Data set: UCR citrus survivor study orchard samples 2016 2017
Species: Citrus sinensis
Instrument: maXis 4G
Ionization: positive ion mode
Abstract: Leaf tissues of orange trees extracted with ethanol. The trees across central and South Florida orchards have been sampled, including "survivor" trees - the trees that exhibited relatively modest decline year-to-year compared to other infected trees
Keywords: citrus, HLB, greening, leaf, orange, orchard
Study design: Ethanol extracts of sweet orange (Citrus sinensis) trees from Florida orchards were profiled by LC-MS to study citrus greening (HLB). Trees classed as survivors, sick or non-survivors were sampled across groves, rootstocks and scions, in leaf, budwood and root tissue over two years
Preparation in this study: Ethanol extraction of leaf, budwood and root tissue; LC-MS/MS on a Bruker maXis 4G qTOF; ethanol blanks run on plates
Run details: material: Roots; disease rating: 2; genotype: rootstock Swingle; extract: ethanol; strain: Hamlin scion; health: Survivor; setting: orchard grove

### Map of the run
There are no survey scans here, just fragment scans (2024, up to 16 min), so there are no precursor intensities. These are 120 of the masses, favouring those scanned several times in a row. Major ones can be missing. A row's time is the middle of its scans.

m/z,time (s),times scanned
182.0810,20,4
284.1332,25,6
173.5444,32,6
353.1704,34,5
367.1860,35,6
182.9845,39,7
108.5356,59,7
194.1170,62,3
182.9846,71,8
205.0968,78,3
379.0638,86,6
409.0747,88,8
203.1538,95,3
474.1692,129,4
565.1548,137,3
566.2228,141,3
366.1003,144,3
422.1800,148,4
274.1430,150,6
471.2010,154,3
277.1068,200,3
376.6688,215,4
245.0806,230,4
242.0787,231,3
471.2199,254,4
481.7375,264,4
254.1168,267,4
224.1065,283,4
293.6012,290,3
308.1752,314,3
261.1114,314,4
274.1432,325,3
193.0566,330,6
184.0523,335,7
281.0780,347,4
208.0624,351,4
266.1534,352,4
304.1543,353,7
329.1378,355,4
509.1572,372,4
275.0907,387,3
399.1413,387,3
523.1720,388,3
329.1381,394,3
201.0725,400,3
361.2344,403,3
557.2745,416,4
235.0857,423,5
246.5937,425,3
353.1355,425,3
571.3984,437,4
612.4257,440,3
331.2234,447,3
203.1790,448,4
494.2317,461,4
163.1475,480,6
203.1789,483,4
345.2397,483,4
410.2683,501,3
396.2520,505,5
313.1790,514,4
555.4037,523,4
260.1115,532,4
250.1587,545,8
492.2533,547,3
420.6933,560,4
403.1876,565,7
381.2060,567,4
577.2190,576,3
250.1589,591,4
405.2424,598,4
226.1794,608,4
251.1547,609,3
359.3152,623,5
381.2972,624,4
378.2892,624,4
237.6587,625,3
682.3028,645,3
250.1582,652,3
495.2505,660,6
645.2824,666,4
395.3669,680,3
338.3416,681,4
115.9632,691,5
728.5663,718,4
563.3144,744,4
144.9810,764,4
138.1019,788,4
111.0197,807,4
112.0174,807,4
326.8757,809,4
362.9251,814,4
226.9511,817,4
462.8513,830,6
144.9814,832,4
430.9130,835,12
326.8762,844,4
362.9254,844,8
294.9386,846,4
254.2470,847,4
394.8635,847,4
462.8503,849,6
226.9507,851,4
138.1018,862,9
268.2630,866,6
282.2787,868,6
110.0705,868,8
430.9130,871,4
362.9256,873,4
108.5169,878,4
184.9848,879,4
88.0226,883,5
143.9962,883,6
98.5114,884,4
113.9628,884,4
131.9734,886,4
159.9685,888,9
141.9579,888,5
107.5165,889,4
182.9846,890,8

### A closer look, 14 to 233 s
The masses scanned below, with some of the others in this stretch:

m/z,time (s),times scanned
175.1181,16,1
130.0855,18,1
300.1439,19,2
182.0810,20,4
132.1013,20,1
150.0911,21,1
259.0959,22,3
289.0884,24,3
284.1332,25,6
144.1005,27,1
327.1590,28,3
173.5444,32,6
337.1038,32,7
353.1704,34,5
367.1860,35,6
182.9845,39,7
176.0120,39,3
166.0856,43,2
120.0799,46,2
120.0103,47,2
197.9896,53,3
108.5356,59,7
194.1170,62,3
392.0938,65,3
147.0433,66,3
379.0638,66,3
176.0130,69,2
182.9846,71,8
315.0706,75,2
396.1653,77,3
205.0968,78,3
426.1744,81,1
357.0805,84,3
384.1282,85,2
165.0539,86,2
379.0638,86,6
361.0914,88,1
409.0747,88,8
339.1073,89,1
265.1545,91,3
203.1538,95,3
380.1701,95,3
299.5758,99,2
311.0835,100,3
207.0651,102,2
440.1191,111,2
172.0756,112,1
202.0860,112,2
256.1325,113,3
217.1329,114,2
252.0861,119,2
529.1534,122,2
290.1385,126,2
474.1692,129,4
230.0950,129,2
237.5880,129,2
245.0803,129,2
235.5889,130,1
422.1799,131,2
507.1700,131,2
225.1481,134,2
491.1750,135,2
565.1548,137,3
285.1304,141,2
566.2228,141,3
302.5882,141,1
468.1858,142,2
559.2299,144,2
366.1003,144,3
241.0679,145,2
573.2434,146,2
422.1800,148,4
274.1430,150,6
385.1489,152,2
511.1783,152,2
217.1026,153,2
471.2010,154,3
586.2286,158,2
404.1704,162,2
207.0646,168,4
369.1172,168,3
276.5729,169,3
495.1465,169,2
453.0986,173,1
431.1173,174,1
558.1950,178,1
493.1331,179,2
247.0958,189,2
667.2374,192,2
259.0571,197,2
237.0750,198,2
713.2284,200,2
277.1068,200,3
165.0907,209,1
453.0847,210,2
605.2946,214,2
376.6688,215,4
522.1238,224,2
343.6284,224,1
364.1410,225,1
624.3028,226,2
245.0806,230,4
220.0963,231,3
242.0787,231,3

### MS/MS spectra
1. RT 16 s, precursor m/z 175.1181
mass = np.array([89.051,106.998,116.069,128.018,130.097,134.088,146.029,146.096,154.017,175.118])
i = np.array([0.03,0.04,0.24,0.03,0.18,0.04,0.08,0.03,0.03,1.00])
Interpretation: [M+H]+ of C6H14N4O2; best candidate, uncertain: Arginine, NC(N)=NCCCC(N)C(=O)O. Estimated probability 0.56. Likely class: Carboxylic acids and derivatives.
Assigned peaks:
- 130.097: C5H12N3O+ (CH3NO lost)
- 175.118: C6H15N4O2+ (precursor)
Structure candidates for C6H14N4O2 [M+H]+, most likely first:
- Arginine, NC(N)=NCCCC(N)C(=O)O (0.56)
- none of these (0.44)

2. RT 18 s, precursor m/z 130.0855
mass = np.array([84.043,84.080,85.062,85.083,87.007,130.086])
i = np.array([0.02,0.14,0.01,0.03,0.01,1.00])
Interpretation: [M+H]+ of C6H11NO2; best candidate, uncertain: Pipecolic acid, O=C(O)C1CCCCN1. Estimated probability 0.68.
Assigned peaks:
- 84.043: C4H6NO+ (C2H6O lost)
- 84.080: C5H10N+ (CH2O2 lost)
- 130.086: C6H12NO2+ (precursor)
Structure candidates for C6H11NO2 [M+H]+, most likely first:
- Pipecolic acid, O=C(O)C1CCCCN1 (0.68)
- none of these (0.32)

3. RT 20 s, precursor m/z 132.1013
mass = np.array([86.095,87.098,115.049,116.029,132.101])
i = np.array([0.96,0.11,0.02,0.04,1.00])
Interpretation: Likely formula C6H13NO2 ([M+H]+, ion C6H14NO2+). A better scan would help confirm this. Estimated probability 0.74.
Assigned peaks:
- 86.095: C5H12N+ (CH2O2 lost)
- 132.101: C6H14NO2+ (precursor)
Structure candidates for C6H13NO2 [M+H]+, most likely first:
- Isoleucine, CCC(C)C(N)C(=O)O (0.23)
- Leucine, CC(C)CC(N)C(=O)O (0.04)
- none of these (0.73)

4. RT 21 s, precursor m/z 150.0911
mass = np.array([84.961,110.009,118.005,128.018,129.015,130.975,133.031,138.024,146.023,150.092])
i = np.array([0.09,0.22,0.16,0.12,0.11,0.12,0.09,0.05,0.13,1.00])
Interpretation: Tentative composition C9H12NO+.

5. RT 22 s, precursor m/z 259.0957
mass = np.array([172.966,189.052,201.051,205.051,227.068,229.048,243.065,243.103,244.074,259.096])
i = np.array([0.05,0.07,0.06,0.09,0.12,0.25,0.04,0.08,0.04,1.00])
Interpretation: Likely formula C15H14O4 ([M+H]+, ion C15H15O4+). Estimated probability 0.82.
Assigned peaks:
- 205.051: C11H9O4+ (C4H6 lost)
- 227.068: C14H11O3+ (CH4O lost)
- 229.048: C13H9O4+ (C2H6 lost)
- 243.065: C14H11O4+ (CH4 lost)
- 259.096: C15H15O4+ (precursor)
Structure candidates for C15H14O4 [M+H]+, most likely first:
- 4-methoxy-8,8-dimethylpyrano[2,3-f]chromen-2-one, COc1cc(=O)oc2c3c(ccc12)OC(C)(C)C=C3 (0.10)
- Xanthoxyletin, COc1c2c(cc3oc(=O)ccc13)OC(C)(C)C=C2 (0.07)
- Alloxanthoxyletin, COc1cc2oc(=O)ccc2c2c1C=CC(C)(C)O2 (0.04)
- 5-Methoxyseselin, COc1cc2c(c3oc(=O)ccc13)C=CC(C)(C)O2 (0.03)
- none of these (0.76)

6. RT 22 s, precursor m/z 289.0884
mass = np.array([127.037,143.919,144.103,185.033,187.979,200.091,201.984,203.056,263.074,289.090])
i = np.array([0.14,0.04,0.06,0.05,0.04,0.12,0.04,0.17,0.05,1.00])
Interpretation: Tentative composition C10H18NaO8+. A better scan would help confirm this.

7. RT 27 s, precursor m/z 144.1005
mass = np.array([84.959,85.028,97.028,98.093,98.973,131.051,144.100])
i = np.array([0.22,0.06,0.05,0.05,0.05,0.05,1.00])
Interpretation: Tentative composition C7H14NO2+. A better scan would help confirm this.

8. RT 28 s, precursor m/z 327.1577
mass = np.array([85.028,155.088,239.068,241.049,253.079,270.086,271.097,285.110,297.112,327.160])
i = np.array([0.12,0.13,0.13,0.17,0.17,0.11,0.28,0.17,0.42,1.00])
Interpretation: Composition C20H23O4+; not identified further. A better scan would help confirm this.

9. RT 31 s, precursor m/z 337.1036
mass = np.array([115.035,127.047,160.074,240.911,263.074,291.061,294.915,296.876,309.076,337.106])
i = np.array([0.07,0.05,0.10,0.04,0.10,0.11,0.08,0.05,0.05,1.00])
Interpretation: Composition C18H18NaO5+; not identified further. Another ion of the same compound would help confirm this.

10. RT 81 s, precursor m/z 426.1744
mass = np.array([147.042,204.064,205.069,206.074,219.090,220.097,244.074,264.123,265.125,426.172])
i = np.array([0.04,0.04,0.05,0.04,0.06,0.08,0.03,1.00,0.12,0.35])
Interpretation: Likely formula C20H27NO9 ([M+H]+, ion C20H28NO9+). Estimated probability 0.83.
Assigned peaks:
- 204.064: C11H10NO3+
- 205.069: C8H13O6+
- 220.097: C12H14NO3+
- 264.123: C14H18NO4+
- 426.172: C20H28NO9+ (precursor)

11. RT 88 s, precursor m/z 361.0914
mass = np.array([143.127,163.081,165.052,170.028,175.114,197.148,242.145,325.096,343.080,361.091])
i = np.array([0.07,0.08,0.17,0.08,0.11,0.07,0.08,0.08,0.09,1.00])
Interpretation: Tentative composition C16H18NaO8+. A better scan would help confirm this.

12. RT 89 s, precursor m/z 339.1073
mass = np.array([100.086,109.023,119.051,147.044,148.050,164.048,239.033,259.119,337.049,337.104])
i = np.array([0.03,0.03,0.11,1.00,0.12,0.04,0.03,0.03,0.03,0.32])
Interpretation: Likely formula C16H18O8 ([M+H]+, ion C16H19O8+). Estimated probability 0.93.
Assigned peaks:
- 147.044: C9H7O2+
Structure candidates for C16H18O8 [M+H]+, most likely first:
- O=C(C=Cc1ccc(O)cc1)OC1CC(O)(C(=O)O)CC(O)C1O (0.26)
- 4-P-Coumaroylquinic acid, O=C(C=Cc1ccc(O)cc1)OC1C(O)CC(O)(C(=O)O)CC1O (0.15)
- O=C(C=Cc1ccc(O)cc1)OC1(C(=O)O)CC(O)C(O)C(O)C1 (0.05)
- O=C(C=Cc1ccc(O)cc1)OC(=O)C1(O)CC(O)C(O)C(O)C1 (0.04)
- none of these (0.50)

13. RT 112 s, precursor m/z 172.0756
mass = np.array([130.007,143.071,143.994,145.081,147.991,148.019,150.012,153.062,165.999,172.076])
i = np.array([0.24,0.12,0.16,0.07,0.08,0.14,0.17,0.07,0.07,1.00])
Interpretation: Composition C11H10NO+; not identified further. May be an in-source fragment.

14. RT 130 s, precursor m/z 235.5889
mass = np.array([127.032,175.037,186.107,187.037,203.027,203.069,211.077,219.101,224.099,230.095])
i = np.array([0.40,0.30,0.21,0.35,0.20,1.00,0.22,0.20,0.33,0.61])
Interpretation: Unassigned.

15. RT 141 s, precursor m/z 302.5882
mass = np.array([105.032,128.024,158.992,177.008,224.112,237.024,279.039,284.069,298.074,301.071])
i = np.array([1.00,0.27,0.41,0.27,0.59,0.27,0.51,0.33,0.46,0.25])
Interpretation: Unknown.

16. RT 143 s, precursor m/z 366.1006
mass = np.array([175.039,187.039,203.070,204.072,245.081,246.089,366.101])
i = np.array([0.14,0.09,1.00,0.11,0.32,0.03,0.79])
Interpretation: Composition C17H20NO6S+; not identified further. Estimated probability 0.98.
Assigned peaks:
- 175.039: C10H7O3+
- 187.039: C11H7O3+
- 203.070: C12H11O3+
- 245.081: C14H13O4+
- 366.101: C17H20NO6S+ (precursor)

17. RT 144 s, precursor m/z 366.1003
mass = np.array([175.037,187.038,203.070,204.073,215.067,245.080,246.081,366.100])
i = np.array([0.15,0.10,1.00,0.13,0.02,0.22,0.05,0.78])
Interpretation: Composition C17H20NO6S+; not identified further. Estimated probability 0.98.
Assigned peaks:
- 175.037: C10H7O3+
- 187.038: C11H7O3+
- 203.070: C12H11O3+
- 245.080: C14H13O4+
- 366.100: C17H20NO6S+ (precursor)

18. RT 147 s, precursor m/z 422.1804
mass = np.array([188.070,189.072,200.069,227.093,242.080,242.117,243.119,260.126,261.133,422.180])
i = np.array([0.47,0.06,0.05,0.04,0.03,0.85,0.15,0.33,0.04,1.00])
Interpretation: Likely formula C21H27NO8 ([M+H]+, ion C21H28NO8+). Estimated probability 0.97.
Assigned peaks:
- 188.070: C11H10NO2+
- 200.069: C12H10NO2+
- 242.117: C15H16NO2+
- 260.126: C15H18NO3+
- 261.133: C12H21O6+
- 422.180: C21H28NO8+ (precursor)

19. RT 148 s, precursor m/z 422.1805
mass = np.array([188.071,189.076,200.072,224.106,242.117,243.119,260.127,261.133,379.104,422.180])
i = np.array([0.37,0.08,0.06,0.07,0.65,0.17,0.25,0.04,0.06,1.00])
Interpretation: Likely formula C21H27NO8 ([M+H]+, ion C21H28NO8+). Estimated probability 0.96.
Assigned peaks:
- 188.071: C11H10NO2+
- 200.072: C12H10NO2+
- 224.106: C15H14NO+
- 242.117: C15H16NO2+
- 260.127: C15H18NO3+
- 422.180: C21H28NO8+ (precursor)

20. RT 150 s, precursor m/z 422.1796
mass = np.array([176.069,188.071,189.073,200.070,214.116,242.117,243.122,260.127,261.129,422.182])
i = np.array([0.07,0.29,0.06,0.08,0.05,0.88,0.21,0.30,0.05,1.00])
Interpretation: Likely formula C21H27NO8 ([M+H]+, ion C21H28NO8+). Estimated probability 0.94. Likely class: Quinolines and derivatives.
Assigned peaks:
- 188.071: C11H10NO2+
- 200.070: C12H10NO2+
- 242.117: C15H16NO2+
- 260.127: C15H18NO3+
- 422.182: C21H28NO8+ (precursor)

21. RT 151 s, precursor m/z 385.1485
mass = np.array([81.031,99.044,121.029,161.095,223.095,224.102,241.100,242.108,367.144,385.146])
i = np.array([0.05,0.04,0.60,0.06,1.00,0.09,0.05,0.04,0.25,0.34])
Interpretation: Likely formula C18H24O9 ([M+H]+, ion C18H25O9+). A better scan would help confirm this. Estimated probability 0.75.
Assigned peaks:
- 121.029: C7H5O2+
- 161.095: C11H13O+
- 223.095: C12H15O4+
- 385.146: C18H25O9+ (precursor)

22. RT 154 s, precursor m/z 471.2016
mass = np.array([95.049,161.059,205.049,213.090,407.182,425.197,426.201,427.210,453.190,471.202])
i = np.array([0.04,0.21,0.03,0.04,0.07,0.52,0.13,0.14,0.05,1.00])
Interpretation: [M+H]+ of C26H30O8: Limonin, CC1(C)OC2CC(=O)OCC23C1CC(=O)C1(C)C3CCC2(C)C(c3ccoc3)OC(=O)C3OC321, or an isomer much like it. Estimated probability 0.93.
Assigned peaks:
- 95.049: C6H7O+
- 161.059: C10H9O2+
- 205.049: C11H9O4+
- 213.090: C14H13O2+
- 407.182: C25H27O5+ (CH2O2 + H2O lost)
- 425.197: C25H29O6+ (CH2O2 lost)
- 427.210: C25H31O6+ (CO2 lost)
- 453.190: C26H29O7+ (H2O lost)
- 471.202: C26H31O8+ (precursor)
Structure candidates for C26H30O8 [M+H]+, most likely first:
- Limonin, CC1(C)OC2CC(=O)OCC23C1CC(=O)C1(C)C3CCC2(C)C(c3ccoc3)OC(=O)C3OC321 (0.41)
- none of these (0.59)

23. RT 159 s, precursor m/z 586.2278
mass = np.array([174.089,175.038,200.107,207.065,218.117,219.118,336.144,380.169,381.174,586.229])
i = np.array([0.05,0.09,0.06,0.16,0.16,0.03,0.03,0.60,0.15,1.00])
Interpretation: Ranked ion formulas (unconfirmed): C30H36NO11+ 0.42.

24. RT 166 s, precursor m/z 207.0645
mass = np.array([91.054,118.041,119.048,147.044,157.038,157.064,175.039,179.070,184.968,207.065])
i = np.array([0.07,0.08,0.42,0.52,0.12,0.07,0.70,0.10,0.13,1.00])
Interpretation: [M+H-H2O]+ of C11H12O5: Sinapic acid, COc1cc(C=CC(=O)O)cc(OC)c1O, or an isomer much like it. Estimated probability 0.94.
Assigned peaks:
- 91.054: C7H7+
- 119.048: C8H7O+ (C3H4O3 lost)
- 147.044: C9H7O2+ (C2H4O2 lost)
- 175.039: C10H7O3+ (CH4O lost)
- 179.070: C10H11O3+ (CO lost)
- 207.065: C11H11O4+ (precursor)
Structure candidates for C11H12O5 [M+H-H2O]+, most likely first:
- Sinapic acid, COc1cc(C=CC(=O)O)cc(OC)c1O (0.40)
- none of these (0.60)

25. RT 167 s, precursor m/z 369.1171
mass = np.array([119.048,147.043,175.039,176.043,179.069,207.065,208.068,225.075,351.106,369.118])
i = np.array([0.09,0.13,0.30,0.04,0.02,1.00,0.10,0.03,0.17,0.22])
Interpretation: Composition C17H21O9+; not identified further. Estimated probability 1.00.
Assigned peaks:
- 119.048: C8H7O+
- 147.043: C9H7O2+
- 175.039: C10H7O3+
- 207.065: C11H11O4+
- 351.106: C17H19O8+ (H2O lost)
- 369.118: C17H21O9+ (precursor)

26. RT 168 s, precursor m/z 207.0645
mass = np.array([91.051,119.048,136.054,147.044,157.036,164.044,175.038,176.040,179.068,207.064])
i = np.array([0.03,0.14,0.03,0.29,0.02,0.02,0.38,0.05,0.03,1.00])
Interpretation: [M+H-H2O]+ of C11H12O5: Sinapic acid, COc1cc(C=CC(=O)O)cc(OC)c1O, or an isomer much like it. Estimated probability 0.97. Likely class: Cinnamic acids and derivatives.
Assigned peaks:
- 119.048: C8H7O+ (C3H4O3 lost)
- 147.044: C9H7O2+ (C2H4O2 lost)
- 175.038: C10H7O3+ (CH4O lost)
- 207.064: C11H11O4+ (precursor)
Structure candidates for C11H12O5 [M+H-H2O]+, most likely first:
- Sinapic acid, COc1cc(C=CC(=O)O)cc(OC)c1O (0.41)
- none of these (0.59)

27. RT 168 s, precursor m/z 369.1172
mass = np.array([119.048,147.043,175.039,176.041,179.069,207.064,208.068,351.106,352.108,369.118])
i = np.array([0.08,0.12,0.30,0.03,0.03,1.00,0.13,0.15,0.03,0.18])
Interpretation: Composition C17H21O9+; not identified further. Estimated probability 1.00. Likely class: Cinnamic acids and derivatives.
Assigned peaks:
- 119.048: C8H7O+
- 147.043: C9H7O2+
- 175.039: C10H7O3+
- 207.064: C11H11O4+
- 351.106: C17H19O8+ (H2O lost)
- 369.118: C17H21O9+ (precursor)

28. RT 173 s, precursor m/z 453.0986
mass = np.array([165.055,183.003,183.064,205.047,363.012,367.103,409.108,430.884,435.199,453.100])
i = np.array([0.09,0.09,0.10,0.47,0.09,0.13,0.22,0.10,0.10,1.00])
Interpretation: Composition C18H22NaO12+; not identified further. Another ion of the same compound would help confirm this.

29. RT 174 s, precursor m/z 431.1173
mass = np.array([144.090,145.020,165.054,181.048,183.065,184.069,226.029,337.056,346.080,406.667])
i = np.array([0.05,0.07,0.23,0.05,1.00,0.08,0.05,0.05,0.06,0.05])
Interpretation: Likely formula C18H22O12 ([M+H]+, ion C18H23O12+). A better scan would help confirm this. Estimated probability 0.87.
Assigned peaks:
- 165.054: C9H9O3+
- 181.048: C9H9O4+
- 183.065: C9H11O4+
- 337.056: C15H13O9+

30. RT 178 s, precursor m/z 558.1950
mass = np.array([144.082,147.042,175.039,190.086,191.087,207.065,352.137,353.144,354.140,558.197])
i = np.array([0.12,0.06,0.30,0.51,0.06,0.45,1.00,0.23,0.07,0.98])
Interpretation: Tentative composition C28H32NO11+. Estimated probability 0.76.
Assigned peaks:
- 144.082: C10H10N+
- 147.042: C9H7O2+
- 175.039: C10H7O3+
- 190.086: C11H12NO2+
- 207.065: C11H11O4+
- 352.137: C17H22NO7+
- 353.144: C14H25O10+
- 558.197: C28H32NO11+ (precursor)

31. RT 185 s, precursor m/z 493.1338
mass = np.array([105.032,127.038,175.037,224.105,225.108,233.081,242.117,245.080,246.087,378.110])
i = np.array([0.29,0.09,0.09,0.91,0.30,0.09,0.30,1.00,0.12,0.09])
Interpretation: Composition C23H25O12+; not identified further. Estimated probability 0.98.
Assigned peaks:
- 105.032: C7H5O+
- 127.038: C6H7O3+
- 233.081: C13H13O4+
- 245.080: C14H13O4+

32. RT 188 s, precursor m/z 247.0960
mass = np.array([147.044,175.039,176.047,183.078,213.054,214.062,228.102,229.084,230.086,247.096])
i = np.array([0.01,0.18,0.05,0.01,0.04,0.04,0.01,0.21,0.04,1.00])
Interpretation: Composition C14H15O4+; not identified further. Estimated probability 1.00. Likely class: Coumarins and derivatives.
Assigned peaks:
- 147.044: C9H7O2+
- 175.039: C10H7O3+ (C4H8O lost)
- 213.054: C13H9O3+
- 229.084: C14H13O3+ (H2O lost)
- 247.096: C14H15O4+ (precursor)

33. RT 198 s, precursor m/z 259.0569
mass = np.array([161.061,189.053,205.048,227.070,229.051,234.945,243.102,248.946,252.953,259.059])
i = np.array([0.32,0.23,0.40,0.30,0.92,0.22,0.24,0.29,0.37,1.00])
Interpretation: Composition C12H12NaO5+; not identified further. Another ion of the same compound would help confirm this.

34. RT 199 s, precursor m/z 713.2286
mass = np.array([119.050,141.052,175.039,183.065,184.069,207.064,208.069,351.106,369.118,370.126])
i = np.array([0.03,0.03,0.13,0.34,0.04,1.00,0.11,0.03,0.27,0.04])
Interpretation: Composition C32H41O18+; not identified further. Estimated probability 0.96.
Assigned peaks:
- 175.039: C10H7O3+
- 183.065: C9H11O4+
- 207.064: C11H11O4+
- 369.118: C17H21O9+

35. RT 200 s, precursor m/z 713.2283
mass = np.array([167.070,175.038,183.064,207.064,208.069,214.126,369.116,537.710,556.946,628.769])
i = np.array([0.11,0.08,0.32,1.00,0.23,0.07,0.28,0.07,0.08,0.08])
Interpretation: Tentative composition C32H41O18+. Estimated probability 0.90.
Assigned peaks:
- 167.070: C9H11O3+
- 175.038: C10H7O3+
- 183.064: C9H11O4+
- 207.064: C11H11O4+
- 369.116: C17H21O9+

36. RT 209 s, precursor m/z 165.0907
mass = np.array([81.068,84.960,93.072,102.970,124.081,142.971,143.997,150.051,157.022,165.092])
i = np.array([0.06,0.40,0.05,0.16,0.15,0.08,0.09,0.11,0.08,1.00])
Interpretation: Tentative composition C10H13O2+. This spectrum alone may not be enough to confirm it.

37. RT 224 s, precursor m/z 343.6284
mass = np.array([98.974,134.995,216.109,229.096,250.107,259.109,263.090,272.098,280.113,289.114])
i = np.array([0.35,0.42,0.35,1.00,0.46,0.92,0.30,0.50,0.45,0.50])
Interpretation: Unassigned.

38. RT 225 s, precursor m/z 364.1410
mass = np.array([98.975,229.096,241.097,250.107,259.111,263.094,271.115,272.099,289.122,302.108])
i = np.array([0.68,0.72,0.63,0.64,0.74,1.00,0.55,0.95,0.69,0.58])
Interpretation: Unassigned.

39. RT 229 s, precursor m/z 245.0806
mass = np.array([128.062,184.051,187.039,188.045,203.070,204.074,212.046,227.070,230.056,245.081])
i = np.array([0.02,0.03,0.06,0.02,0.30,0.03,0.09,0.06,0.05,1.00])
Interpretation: Composition C14H13O4+; not identified further. Estimated probability 1.00.
Assigned peaks:
- 187.039: C11H7O3+ (C3H6O lost)
- 203.070: C12H11O3+ (C2H2O lost)
- 227.070: C14H11O3+ (H2O lost)
- 245.081: C14H13O4+ (precursor)

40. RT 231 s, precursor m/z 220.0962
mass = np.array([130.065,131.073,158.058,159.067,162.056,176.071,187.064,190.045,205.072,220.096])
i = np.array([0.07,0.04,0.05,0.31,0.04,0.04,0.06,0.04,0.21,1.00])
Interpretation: Composition C12H14NO3+; not identified further. Estimated probability 1.00.
Assigned peaks:
- 130.065: C9H8N+ (C3H6O3 lost)
- 162.056: C9H8NO2+ (C3H6O lost)
- 176.071: C10H10NO2+ (C2H4O lost)
- 220.096: C12H14NO3+ (precursor)

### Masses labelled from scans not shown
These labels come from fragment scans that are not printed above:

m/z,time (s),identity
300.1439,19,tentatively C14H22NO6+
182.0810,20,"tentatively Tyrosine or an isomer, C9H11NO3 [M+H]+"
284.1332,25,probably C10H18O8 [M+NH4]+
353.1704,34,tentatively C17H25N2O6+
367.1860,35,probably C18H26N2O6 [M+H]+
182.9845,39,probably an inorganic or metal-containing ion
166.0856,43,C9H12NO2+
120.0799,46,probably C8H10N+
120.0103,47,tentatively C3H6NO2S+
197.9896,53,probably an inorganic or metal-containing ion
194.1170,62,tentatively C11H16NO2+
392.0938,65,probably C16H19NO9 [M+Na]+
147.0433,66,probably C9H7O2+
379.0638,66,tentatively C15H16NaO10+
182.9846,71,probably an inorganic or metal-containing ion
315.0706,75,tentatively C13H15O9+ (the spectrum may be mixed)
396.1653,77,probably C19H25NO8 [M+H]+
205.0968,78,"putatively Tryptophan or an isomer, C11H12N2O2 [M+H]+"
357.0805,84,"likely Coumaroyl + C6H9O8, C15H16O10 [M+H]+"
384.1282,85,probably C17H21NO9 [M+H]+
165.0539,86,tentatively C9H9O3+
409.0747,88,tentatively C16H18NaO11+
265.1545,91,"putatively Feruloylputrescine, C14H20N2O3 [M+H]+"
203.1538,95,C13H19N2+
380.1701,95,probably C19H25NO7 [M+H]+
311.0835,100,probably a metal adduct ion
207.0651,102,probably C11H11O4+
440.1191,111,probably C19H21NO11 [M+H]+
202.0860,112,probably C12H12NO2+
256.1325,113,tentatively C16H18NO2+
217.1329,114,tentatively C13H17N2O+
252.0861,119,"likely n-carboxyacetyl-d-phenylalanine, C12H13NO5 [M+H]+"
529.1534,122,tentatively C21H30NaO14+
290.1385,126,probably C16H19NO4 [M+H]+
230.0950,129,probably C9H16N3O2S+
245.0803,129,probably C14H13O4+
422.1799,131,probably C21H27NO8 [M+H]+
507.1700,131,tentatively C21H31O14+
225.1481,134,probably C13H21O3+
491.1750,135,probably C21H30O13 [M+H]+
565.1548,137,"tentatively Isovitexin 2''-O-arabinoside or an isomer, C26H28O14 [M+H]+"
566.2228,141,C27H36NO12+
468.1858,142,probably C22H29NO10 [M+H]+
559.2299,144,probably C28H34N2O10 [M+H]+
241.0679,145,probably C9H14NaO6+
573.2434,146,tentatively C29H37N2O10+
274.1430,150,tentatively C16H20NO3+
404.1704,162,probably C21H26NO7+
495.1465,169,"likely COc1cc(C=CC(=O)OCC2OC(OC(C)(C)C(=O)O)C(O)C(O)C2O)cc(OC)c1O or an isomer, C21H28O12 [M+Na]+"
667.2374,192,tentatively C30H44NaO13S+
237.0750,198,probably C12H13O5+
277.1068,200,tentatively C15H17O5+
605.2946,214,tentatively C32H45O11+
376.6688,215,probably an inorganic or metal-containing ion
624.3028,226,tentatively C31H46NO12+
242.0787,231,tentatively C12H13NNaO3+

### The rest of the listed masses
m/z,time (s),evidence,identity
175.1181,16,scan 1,"tentatively Arginine, C6H14N4O2 [M+H]+"
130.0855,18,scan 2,"tentatively Pipecolic acid, C6H11NO2 [M+H]+"
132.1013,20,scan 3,probably C6H13NO2 [M+H]+
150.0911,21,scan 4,tentatively C9H12NO+
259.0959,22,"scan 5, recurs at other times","probably C15H14O4 [M+H]+ (perhaps background, or a peak's tail)"
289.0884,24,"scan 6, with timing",probably [M+Na]+ of the molecule that gives 284.1332 (C10H18O8)
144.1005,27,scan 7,tentatively C7H14NO2+
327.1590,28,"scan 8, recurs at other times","probably C20H23O4+ (perhaps background, or a peak's tail)"
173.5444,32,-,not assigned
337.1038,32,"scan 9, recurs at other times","probably C18H18NaO5+ (perhaps background, or a peak's tail)"
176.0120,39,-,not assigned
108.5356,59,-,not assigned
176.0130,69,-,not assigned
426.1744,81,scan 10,probably C20H27NO9 [M+H]+
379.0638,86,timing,probably [M+Na]+ of the molecule that gives 357.0805 (likely Coumaroyl + C6H9O8)
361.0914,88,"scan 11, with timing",probably [M+Na]+ of the molecule that gives 339.1073 (C16H18O8)
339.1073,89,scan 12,probably C16H18O8 [M+H]+
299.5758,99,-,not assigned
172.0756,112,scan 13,probably C11H10NO+
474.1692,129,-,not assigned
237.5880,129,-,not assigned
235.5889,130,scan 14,not assigned
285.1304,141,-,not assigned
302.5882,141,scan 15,not assigned
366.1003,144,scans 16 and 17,C17H20NO6S+
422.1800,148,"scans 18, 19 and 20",probably C21H27NO8 [M+H]+
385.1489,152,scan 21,probably C18H24O9 [M+H]+
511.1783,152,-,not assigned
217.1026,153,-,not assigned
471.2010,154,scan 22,"Limonin or an isomer, C26H30O8 [M+H]+"
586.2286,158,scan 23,not assigned
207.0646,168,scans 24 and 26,"Sinapic acid or an isomer, C11H12O5 [M+H-H2O]+"
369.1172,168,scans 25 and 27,C17H21O9+
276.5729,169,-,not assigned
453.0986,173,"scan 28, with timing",probably [M+Na]+ of the molecule that gives 431.1173 (C18H22O12)
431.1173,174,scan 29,probably C18H22O12 [M+H]+
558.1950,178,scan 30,tentatively C28H32NO11+
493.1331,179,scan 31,C23H25O12+
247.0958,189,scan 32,C14H15O4+
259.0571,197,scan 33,probably C12H12NaO5+
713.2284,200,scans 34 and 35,C32H41O18+
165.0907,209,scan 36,tentatively C10H13O2+
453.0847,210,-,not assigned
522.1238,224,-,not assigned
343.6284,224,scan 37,not assigned
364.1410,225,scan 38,not assigned
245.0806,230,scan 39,C14H13O4+
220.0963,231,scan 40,C12H14NO3+

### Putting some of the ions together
- At 25 s, 2 masses probably come from one molecule, C10H18O8: 284.1332 [M+NH4]+ and 289.0884 [M+Na]+.
- At 84 s, 2 masses probably come from one molecule, likely Coumaroyl + C6H9O8 (C15H16O10): 357.0805 [M+H]+ and 379.0638 [M+Na]+.
- At 89 s, 2 masses probably come from one molecule, C16H18O8: 339.1073 [M+H]+ and 361.0914 [M+Na]+.
- At 174 s, 2 masses probably come from one molecule, C18H22O12: 431.1173 [M+H]+ and 453.0986 [M+Na]+.